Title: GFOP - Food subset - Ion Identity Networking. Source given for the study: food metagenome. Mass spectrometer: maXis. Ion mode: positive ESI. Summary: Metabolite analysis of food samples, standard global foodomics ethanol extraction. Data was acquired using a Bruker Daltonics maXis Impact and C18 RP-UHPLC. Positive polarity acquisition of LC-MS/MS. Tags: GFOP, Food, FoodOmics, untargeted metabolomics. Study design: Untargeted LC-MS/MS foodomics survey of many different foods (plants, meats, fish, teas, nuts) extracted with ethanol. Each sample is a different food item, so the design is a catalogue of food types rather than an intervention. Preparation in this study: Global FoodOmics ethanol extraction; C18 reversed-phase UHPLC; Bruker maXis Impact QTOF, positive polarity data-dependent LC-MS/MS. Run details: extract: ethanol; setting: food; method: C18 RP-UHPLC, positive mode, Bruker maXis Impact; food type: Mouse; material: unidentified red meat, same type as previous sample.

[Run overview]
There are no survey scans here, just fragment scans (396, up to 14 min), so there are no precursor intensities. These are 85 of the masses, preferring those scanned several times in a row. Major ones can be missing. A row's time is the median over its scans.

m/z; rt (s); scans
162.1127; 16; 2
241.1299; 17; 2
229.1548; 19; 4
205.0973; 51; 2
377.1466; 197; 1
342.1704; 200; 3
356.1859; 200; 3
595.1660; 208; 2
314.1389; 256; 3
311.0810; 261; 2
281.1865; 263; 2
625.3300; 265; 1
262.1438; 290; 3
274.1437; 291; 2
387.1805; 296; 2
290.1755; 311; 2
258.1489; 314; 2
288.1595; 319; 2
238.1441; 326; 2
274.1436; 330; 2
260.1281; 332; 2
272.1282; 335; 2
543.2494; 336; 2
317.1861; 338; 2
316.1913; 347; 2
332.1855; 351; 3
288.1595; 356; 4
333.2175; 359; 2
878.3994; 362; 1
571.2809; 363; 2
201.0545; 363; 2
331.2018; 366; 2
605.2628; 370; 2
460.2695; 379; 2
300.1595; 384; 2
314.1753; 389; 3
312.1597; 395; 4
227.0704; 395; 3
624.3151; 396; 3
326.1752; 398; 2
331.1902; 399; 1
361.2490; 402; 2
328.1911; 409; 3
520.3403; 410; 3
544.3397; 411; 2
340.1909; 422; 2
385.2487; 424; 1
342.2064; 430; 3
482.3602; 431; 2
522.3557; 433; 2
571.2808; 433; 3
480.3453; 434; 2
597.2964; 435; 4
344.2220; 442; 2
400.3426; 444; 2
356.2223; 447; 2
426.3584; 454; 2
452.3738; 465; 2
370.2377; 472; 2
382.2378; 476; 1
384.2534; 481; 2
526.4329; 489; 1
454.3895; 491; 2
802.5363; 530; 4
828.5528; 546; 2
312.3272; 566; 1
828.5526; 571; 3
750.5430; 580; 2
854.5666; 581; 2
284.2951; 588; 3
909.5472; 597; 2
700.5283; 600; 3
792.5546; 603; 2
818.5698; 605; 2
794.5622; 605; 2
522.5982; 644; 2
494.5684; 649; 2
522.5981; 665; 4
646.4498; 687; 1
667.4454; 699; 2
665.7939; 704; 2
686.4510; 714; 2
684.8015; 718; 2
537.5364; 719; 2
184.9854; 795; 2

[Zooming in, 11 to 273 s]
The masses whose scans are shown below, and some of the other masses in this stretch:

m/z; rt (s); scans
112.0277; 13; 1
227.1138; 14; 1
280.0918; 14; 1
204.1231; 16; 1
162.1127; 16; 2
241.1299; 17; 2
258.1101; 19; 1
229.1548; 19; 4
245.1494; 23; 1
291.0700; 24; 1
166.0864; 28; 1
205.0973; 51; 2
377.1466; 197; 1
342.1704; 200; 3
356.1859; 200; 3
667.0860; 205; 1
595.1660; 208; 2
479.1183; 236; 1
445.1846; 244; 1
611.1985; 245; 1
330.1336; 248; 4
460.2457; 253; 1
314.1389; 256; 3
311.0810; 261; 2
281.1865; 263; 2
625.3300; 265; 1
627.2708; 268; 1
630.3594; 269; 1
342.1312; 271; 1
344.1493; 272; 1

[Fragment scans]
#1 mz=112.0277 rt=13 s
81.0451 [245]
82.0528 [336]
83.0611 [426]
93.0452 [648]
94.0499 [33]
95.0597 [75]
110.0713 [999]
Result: No annotation.

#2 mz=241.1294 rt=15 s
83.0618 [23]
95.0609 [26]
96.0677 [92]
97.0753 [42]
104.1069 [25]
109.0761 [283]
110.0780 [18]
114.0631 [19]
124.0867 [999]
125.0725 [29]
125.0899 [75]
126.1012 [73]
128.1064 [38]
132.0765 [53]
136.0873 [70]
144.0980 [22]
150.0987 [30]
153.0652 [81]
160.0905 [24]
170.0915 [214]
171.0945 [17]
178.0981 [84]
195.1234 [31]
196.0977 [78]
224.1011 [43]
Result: Ion C10H17N4O3+, likely [M+H]+ of C10H16N4O3; structure open.
Peak assignments:
178.0981: C9H12N3O+
170.0915: C7H12N3O2+
153.0652: C7H9N2O2+
136.0873: C7H10N3+
132.0765: C4H10N3O2+
124.0867: C6H10N3+
109.0761: C6H9N2+
97.0753: C5H9N2+
Structure candidates for C10H16N4O3 [M+H]+, most likely first:
Balenine, Cn1cnc(CC(NC(=O)CCN)C(=O)O)c1: 0.11
Anserine, Cn1cncc1CC(NC(=O)CCN)C(=O)O: 0.05
not listed: 0.84

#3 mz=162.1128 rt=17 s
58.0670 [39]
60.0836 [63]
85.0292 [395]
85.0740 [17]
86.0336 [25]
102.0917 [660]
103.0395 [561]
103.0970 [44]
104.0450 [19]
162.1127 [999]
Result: Ion formula C7H16NO3+; adduct and structure open.
Peak assignments:
162.1127: C7H16NO3+ (precursor)
103.0395: C4H7O3+
102.0917: C5H12NO+
85.0292: C4H5O2+

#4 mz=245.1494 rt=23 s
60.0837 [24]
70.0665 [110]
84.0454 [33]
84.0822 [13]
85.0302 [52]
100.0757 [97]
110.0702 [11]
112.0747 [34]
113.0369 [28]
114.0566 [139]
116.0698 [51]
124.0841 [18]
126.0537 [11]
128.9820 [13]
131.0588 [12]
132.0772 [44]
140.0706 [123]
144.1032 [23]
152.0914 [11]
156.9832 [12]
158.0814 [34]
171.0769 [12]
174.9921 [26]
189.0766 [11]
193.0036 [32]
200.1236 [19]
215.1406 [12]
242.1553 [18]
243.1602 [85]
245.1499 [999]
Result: Ion formula C11H21N2O4+; adduct and structure open. This scan alone may not settle the call.

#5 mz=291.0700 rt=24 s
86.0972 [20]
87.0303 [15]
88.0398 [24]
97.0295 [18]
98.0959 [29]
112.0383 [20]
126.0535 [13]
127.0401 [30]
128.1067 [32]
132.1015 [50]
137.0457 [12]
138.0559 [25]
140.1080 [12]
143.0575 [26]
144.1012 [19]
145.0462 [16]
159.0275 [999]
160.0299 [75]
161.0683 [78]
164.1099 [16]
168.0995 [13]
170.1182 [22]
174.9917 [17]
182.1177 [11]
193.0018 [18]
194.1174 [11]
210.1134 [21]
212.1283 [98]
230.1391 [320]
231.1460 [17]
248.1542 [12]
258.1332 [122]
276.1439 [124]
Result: [M+Na]+ of C10H12N4O5, probably Inosine, O=c1nc[nH]c2c1ncn2C1OC(CO)C(O)C1O.
Peak assignments:
161.0683: C7H10N2NaO+
159.0275: C5H4N4NaO+
Structure candidates for C10H12N4O5 [M+Na]+, most likely first:
Inosine, O=c1nc[nH]c2c1ncn2C1OC(CO)C(O)C1O: 0.75
not listed: 0.25

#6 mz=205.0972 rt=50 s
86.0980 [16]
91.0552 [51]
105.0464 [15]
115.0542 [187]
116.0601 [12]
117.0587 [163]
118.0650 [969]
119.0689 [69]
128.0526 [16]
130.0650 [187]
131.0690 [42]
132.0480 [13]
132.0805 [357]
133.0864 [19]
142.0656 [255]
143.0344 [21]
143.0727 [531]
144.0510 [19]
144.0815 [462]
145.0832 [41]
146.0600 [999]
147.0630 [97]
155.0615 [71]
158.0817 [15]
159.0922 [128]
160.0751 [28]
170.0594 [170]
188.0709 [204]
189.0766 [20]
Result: Putatively Tryptophan (C11H12N2O2, [M+H]+): NC(Cc1c[nH]c2ccccc12)C(=O)O.
Peak assignments:
188.0709: C11H10NO2+
170.0594: C11H8NO+
159.0922: C10H11N2+ tryptophan immonium
146.0600: C9H8NO+
144.0815: C10H10N+
143.0727: C10H9N+•
142.0656: C10H8N+
132.0805: C9H10N+ (piece *Cc1c[nH]c2ccccc12)
130.0650: C9H8N+ indolylmethyl (quinolinium)
118.0650: C8H8N+ (piece *c1c[nH]c2ccccc12)
115.0542: C9H7+
91.0552: C7H7+

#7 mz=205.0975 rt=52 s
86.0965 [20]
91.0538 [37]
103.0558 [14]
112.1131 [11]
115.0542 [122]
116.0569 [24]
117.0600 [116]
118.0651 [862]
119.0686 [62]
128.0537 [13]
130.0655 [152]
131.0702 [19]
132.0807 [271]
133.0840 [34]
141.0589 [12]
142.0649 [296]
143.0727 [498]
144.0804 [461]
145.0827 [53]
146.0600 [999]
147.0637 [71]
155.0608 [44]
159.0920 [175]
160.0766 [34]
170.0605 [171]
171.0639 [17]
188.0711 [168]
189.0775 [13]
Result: Putatively Tryptophan (C11H12N2O2, [M+H]+): NC(Cc1c[nH]c2ccccc12)C(=O)O.
Peak assignments:
188.0711: C11H10NO2+
170.0605: C11H8NO+
159.0920: C10H11N2+ tryptophan immonium
146.0600: C9H8NO+
144.0804: C10H10N+
143.0727: C10H9N+•
142.0649: C10H8N+
132.0807: C9H10N+ (piece *Cc1c[nH]c2ccccc12)
130.0655: C9H8N+ indolylmethyl (quinolinium)
118.0651: C8H8N+ (piece *c1c[nH]c2ccccc12)
115.0542: C9H7+
91.0538: C7H7+

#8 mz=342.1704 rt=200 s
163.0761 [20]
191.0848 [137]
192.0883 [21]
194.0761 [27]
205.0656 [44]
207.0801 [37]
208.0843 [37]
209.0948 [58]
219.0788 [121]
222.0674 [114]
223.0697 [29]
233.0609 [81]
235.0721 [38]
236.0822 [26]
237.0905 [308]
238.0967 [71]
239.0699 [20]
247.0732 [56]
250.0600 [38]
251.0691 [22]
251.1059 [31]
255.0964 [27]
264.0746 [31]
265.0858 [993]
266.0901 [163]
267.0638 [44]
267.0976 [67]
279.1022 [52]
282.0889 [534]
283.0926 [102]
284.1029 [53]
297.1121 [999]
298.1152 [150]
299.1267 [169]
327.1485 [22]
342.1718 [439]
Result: Ion formula C20H24NO4+; adduct and structure open.
Peak assignments:
342.1718: C20H24NO4+ (precursor)
299.1267: C18H19O4+
297.1121: C18H17O4+
282.0889: C17H14O4+•
279.1022: C18H15O3+
265.0858: C17H13O3+
237.0905: C16H13O2+
222.0674: C15H10O2+•
191.0848: C15H11+

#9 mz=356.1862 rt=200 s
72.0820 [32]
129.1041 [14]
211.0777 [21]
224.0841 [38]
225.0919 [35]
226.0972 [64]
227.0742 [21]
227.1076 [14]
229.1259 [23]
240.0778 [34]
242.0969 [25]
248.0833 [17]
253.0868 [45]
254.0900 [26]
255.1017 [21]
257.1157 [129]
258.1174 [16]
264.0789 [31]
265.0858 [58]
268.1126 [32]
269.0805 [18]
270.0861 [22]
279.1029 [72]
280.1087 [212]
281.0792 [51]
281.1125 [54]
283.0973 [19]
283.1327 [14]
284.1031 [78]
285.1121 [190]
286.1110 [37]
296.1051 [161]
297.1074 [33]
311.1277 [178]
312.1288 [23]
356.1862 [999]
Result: Ion formula C21H26NO4+; adduct and structure open.
Peak assignments:
356.1862: C21H26NO4+ (precursor)
311.1277: C19H19O4+
296.1051: C18H16O4+•
285.1121: C17H17O4+
283.1327: C18H19O3+
283.0973: C17H15O4+
280.1087: C18H16O3+•
269.0805: C16H13O4+
268.1126: C20H14N+
255.1017: C16H15O3+
253.0868: C16H13O3+
242.0969: C18H12N+
240.0778: C15H12O3+•
227.1076: C15H15O2+
225.0919: C15H13O2+
224.0841: C15H12O2+•

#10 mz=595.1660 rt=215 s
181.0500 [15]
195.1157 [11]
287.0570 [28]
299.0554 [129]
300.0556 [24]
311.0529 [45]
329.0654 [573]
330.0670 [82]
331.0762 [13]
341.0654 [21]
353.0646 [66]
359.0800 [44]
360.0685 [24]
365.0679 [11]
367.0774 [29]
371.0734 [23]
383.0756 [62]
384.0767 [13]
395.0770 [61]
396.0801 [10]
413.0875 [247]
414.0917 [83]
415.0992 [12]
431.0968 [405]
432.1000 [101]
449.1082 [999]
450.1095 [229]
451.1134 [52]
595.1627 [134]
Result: Ion formula C27H31O15+; adduct and structure open.
Peak assignments:
595.1627: C27H31O15+ (precursor)
449.1082: C21H21O11+
431.0968: C21H19O10+
413.0875: C21H17O9+
383.0756: C20H15O8+
353.0646: C19H13O7+
329.0654: C17H13O7+
299.0554: C16H11O6+

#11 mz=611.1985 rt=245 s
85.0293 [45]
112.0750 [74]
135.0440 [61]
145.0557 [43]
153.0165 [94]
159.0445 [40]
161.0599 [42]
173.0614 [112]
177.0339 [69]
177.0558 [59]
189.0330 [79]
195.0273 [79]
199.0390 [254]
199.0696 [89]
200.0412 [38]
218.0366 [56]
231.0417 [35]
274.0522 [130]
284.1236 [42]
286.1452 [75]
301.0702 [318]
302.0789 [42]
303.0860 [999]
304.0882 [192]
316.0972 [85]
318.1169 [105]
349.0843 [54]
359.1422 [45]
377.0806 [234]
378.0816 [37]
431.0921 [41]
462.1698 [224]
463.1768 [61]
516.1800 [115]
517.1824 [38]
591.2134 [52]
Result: Likely Hesperidin, COc1ccc(C2CC(=O)c3c(O)cc(OC4OC(COC5OC(C)C(O)C(O)C5O)C(O)C(O)C4O)cc3O2)cc1O or a close isomer (C28H34O15, [M+H]+).
Peak assignments:
463.1768: C27H27O7+
303.0860: C16H15O6+
301.0702: C16H13O6+
199.0390: C12H7O3+
161.0599: C10H9O2+
159.0445: C10H7O2+
135.0440: C8H7O2+
85.0293: C4H5O2+
Structure candidates for C28H34O15 [M+H]+, most likely first:
Hesperidin, COc1ccc(C2CC(=O)c3c(O)cc(OC4OC(COC5OC(C)C(O)C(O)C5O)C(O)C(O)C4O)cc3O2)cc1O: 0.07
Neohesperidin, COc1ccc(C2CC(=O)c3c(O)cc(OC4OC(CO)C(O)C(O)C4OC4OC(C)C(O)C(O)C4O)cc3O2)cc1O: 0.05
Clematin, COc1cc(C2CC(=O)c3c(O)cc(OC4OC(COC5OC(C)C(O)C(O)C5O)C(O)C(O)C4O)cc3O2)ccc1O: 0.04
not listed: 0.84

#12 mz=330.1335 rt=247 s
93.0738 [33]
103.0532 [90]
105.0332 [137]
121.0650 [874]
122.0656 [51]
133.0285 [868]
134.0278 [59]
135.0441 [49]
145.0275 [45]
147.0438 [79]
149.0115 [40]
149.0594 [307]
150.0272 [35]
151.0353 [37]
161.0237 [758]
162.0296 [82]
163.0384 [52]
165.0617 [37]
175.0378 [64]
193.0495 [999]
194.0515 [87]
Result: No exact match. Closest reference: feruloyltyramine, COc1cc(C=CC(=O)NCCc2ccc(O)cc2)ccc1O ([M+H]+ 314.1387), shifted by +15.9949 (+O). 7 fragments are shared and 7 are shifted. Ion C18H20NO5+, neutral C18H19NO5. Reads as an extra oxygen (hydroxylated or oxidized form). The scaffold is a hypothesis.
Peak assignments:
193.0495: C10H9O4+
163.0384: C9H7O3+
161.0237: C9H5O3+
149.0594: C9H9O2+
145.0275: C9H5O2+
135.0441: C8H7O2+
133.0285: C8H5O2+
121.0650: C8H9O+
105.0332: C7H5O+

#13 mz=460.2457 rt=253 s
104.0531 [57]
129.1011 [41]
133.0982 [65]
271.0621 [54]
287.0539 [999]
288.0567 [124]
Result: Ranked ion formulas (unconfirmed): C25H38N3OS2+, score 0.12.

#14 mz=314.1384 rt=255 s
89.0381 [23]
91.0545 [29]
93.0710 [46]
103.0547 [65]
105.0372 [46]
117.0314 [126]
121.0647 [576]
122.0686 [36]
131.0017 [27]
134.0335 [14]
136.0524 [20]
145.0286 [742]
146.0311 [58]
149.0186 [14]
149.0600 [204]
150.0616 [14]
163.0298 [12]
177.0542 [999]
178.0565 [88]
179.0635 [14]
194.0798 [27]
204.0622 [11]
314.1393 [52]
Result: [M+H]+ of feruloyltyramine (C18H19NO4); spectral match. COc1cc(C=CC(=O)NCCc2ccc(O)cc2)ccc1O.
Peak assignments:
314.1393: C18H20NO4+ (precursor)
177.0542: C10H9O3+ feruloyl acylium
149.0600: C9H9O2+ (piece *C=Cc1ccc(O)c(OC)c1)
145.0286: C9H5O2+
121.0647: C8H9O+ (piece *CCc1ccc(O)cc1)
103.0547: C8H7+
91.0545: C7H7+ benzyl/tropylium
89.0381: C7H5+

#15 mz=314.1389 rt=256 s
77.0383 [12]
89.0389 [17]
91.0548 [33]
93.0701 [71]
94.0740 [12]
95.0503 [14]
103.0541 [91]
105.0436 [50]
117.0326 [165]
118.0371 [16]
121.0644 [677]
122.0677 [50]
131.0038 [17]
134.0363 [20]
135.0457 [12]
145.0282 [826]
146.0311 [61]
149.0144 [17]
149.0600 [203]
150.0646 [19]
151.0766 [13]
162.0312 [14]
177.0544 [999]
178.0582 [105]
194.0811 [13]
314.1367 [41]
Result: Level 2: feruloyltyramine | C18H19NO4 | [M+H]+ | COc1cc(C=CC(=O)NCCc2ccc(O)cc2)ccc1O.
Peak assignments:
314.1367: C18H20NO4+ (precursor)
194.0811: C10H12NO3+ (piece *NC(=O)C=Cc1ccc(O)c(OC)c1)
177.0544: C10H9O3+ feruloyl acylium
149.0600: C9H9O2+ (piece *C=Cc1ccc(O)c(OC)c1)
145.0282: C9H5O2+
121.0644: C8H9O+ (piece *CCc1ccc(O)cc1)
117.0326: C8H5O+
103.0541: C8H7+
93.0701: C7H9+
91.0548: C7H7+ benzyl/tropylium
89.0389: C7H5+

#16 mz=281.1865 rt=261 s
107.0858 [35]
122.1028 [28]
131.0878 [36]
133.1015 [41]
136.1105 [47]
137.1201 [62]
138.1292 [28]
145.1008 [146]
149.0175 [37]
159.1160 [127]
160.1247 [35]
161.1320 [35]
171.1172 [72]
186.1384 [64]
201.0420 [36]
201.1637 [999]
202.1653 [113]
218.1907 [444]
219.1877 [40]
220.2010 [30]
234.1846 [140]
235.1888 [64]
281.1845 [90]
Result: Ranked ion formulas (unconfirmed): C15H25N2O3+, score 0.51. The first would be C15H24N2O3 as [M+H]+. Under C15H25N2O3+: assigned product ions: 171.1172 C13H15+, 159.1160 C12H15+, 145.1008 C11H13+, 133.1015 C10H13+.

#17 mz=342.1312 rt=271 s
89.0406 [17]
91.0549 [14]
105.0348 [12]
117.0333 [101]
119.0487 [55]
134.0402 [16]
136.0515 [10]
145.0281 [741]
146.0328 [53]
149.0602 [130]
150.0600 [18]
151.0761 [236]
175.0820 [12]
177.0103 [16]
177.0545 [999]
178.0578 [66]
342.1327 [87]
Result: Ranked ion formulas (unconfirmed): C12H25NO8P+, score 0.51. Under C12H25NO8P+: peaks explained: 177.0545 C10H9O3+, 151.0761 C9H11O2+, 149.0602 C9H9O2+, 145.0281 C9H5O2+, 119.0487 C8H7O+, 117.0333 C8H5O+.

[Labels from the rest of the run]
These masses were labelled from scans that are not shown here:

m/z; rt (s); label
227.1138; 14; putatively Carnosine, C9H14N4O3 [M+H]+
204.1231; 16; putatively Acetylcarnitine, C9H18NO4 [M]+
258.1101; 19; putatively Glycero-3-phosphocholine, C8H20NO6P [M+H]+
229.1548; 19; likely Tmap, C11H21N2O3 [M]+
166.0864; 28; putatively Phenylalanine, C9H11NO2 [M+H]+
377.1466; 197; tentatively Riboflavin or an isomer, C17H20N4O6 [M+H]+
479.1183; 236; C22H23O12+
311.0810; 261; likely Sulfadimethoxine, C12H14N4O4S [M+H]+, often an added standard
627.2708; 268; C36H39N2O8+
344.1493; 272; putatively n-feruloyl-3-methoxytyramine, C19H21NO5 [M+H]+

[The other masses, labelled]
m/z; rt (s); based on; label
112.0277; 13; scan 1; unknown
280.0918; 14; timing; probably [M+Na]+ of the molecule that gives 258.1101 (putatively Glycero-3-phosphocholine)
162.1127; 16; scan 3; C7H16NO3+
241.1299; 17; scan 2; probably C10H16N4O3 [M+H]+
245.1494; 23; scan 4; probably C11H21N2O4+
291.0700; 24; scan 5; likely Inosine, C10H12N4O5 [M+Na]+
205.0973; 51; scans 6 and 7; putatively Tryptophan, C11H12N2O2 [M+H]+
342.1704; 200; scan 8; C20H24NO4+
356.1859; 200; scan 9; C21H26NO4+
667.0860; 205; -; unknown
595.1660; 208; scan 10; C27H31O15+
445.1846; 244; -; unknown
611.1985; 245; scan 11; likely Hesperidin or an isomer, C28H34O15 [M+H]+
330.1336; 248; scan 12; probably C18H19NO5 [M+H]+
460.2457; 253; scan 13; unknown
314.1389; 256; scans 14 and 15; putatively feruloyltyramine, C18H19NO4 [M+H]+
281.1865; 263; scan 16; unknown
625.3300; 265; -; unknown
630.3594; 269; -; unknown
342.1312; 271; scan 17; unknown

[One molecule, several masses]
- At 19 s, 2 masses probably come from one molecule, putatively Glycero-3-phosphocholine (C8H20NO6P): 258.1101 [M+H]+ and 280.0918 [M+Na]+.